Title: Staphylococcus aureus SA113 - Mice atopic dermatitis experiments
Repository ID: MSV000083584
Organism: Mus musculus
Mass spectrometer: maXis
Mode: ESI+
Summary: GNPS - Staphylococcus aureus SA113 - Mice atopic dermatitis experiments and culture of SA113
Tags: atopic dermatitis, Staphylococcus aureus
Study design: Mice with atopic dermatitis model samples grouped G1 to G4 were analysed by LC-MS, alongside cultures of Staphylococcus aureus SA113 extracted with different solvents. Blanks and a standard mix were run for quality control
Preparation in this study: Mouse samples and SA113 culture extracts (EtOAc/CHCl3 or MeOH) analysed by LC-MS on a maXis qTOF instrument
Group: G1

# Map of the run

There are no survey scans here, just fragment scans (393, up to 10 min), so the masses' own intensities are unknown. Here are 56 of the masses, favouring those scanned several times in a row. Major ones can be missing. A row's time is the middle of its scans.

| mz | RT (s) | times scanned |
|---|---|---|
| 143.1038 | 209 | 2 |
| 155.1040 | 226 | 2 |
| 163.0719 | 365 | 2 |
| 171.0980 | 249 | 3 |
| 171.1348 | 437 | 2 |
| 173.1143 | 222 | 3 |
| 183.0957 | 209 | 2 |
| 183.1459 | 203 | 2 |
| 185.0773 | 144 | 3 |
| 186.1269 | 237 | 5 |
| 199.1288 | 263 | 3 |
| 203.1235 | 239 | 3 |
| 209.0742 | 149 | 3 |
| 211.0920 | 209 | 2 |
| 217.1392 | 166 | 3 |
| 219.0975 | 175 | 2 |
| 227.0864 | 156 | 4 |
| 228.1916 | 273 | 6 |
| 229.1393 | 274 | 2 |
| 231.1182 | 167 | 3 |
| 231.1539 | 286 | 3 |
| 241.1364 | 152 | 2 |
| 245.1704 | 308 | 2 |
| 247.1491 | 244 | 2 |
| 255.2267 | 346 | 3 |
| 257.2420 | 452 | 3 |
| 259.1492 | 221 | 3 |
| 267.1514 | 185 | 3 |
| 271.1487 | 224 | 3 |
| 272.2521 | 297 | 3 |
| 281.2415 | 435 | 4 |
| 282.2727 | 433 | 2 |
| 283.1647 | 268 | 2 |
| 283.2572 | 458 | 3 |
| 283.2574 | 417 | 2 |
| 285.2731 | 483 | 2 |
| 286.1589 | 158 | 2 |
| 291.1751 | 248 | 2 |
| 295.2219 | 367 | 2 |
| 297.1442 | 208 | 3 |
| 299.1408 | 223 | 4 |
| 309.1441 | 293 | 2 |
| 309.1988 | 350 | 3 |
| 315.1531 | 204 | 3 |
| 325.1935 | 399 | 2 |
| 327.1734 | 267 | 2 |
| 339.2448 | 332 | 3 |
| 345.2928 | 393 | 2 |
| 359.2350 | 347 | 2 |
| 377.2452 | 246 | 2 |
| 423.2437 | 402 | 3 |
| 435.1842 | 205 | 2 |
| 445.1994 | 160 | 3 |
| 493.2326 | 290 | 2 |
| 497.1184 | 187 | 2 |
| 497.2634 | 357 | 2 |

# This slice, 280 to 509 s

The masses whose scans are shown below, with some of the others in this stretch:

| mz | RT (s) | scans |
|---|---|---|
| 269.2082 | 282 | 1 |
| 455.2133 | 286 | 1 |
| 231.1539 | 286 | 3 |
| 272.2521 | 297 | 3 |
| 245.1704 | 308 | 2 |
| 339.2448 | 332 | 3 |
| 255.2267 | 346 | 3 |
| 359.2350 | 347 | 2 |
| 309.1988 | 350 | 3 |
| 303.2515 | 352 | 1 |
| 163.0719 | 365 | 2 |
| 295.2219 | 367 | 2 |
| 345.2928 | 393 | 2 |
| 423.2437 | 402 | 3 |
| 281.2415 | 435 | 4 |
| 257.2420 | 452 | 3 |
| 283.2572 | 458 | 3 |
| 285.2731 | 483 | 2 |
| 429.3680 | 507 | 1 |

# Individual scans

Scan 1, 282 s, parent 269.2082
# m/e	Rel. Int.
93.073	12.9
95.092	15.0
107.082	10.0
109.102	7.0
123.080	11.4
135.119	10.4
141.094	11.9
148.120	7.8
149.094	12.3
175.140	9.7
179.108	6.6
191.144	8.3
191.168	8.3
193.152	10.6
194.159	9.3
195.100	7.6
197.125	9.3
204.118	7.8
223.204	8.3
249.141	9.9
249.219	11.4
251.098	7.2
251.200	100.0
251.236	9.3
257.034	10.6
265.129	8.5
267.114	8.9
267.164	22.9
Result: Losses from the precursor: H2O to 251.200. Candidate ion formulas, none certain: C16H29O3+ 0.59. If right, neutral C16H28O3, [M+H]+. If C16H29O3+: assigned product ions: 251.200 C16H27O2+, 223.204 C15H27O+, 191.144 C13H19O+, 123.080 C8H11O+, 109.102 C8H13+. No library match.

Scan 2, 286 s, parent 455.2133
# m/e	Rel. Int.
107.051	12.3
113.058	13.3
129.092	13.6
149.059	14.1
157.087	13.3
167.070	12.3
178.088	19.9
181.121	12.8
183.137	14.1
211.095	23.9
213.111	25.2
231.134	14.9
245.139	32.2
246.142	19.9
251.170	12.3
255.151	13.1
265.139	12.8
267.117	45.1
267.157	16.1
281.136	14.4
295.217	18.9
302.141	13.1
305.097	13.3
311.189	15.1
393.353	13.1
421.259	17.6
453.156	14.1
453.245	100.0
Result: Best ion formula, uncertain: C21H37NaO7P+. This spectrum alone may not be enough to confirm it. (p = 0.71).
Peak formulas, by exact mass:
- 267.117 C14H20O3P+
- 231.134 C13H20NaO2+
- 181.121 C9H18NaO2+
- 157.087 C8H13O3+
- 129.092 C7H13O2+
- 113.058 C4H10NaO2+

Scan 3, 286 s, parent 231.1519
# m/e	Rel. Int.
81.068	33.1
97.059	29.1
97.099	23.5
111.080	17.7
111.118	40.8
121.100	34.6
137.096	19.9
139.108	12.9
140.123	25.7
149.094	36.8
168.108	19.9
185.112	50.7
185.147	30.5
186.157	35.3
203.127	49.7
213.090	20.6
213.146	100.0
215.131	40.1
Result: Losses from the precursor: C2H6O to 185.112. By mass alone: 111.118 C8H15+. Formula: undetermined. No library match.

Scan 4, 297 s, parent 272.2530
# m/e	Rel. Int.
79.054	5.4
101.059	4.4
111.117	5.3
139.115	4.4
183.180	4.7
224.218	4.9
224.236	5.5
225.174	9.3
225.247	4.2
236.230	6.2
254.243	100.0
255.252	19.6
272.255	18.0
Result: Losses from the precursor: H2O to 254.243. Formula: undetermined. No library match.

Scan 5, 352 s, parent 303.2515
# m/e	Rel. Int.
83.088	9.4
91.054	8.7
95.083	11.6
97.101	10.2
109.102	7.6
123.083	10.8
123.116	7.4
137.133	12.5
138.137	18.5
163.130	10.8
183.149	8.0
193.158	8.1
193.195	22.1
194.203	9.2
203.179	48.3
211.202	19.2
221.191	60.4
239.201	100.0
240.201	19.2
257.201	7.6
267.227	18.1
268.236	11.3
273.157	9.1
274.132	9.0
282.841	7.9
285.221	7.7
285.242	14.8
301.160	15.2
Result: The ion is C17H35O4+. (p = 0.93).
Peak formulas, by exact mass:
- 285.242 C17H33O3+
- 239.201 C15H27O2+
- 221.191 C15H25O+
- 203.179 C15H23+
- 193.195 C14H25+
- 137.133 C10H17+
- 123.116 C9H15+
- 109.102 C8H13+
- 97.101 C7H13+
- 91.054 C7H7+

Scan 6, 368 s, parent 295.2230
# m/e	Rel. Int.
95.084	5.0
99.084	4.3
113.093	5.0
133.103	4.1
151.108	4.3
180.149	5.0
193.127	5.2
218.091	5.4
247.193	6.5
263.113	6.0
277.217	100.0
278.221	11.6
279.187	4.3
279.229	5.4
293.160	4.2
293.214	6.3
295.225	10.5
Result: C18H31O3+; most likely C18H30O3 as [M+H]+. No structure assigned. (p = 0.94). Likely class: Fatty Acyls.
Peak formulas, by exact mass:
- 295.225 C18H31O3+ precursor
- 277.217 C18H29O2+
- 133.103 C10H13+

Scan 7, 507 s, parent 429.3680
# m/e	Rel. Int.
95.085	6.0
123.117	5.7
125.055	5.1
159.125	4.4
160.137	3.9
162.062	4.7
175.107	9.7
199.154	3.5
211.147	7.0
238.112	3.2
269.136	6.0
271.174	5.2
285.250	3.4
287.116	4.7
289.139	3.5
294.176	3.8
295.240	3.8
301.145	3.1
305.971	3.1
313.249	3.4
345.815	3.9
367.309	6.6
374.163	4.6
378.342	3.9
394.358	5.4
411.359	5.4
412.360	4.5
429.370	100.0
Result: Losses from the precursor: H2O to 411.359. Candidate ion formulas, none certain: C24H49N2O4+ 0.58. If right, neutral C24H48N2O4, [M+H]+. If C24H49N2O4+: fragment formulas: 411.359 C24H47N2O3+, 313.249 C17H33N2O3+, 211.147 C16H19+, 175.107 C7H15N2O3+, 125.055 C2H9N2O4+, 123.117 C9H15+, 95.085 C7H11+. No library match.

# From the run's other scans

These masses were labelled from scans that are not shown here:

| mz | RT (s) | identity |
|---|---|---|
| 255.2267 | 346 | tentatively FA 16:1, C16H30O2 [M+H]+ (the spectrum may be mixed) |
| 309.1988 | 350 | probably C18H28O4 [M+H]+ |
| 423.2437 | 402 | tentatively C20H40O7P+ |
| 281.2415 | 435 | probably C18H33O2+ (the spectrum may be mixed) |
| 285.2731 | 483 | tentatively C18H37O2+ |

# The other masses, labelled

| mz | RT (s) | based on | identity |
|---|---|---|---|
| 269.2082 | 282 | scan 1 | not assigned |
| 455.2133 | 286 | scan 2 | tentatively C21H37NaO7P+ |
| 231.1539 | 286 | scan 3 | not assigned |
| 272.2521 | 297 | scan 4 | not assigned |
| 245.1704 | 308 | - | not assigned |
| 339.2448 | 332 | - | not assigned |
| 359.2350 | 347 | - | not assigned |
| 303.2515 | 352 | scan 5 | C17H35O4+ |
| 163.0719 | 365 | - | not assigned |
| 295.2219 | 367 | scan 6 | probably C18H30O3 [M+H]+ |
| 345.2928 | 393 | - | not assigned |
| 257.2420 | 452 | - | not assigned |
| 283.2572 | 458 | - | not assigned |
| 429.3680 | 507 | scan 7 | not assigned |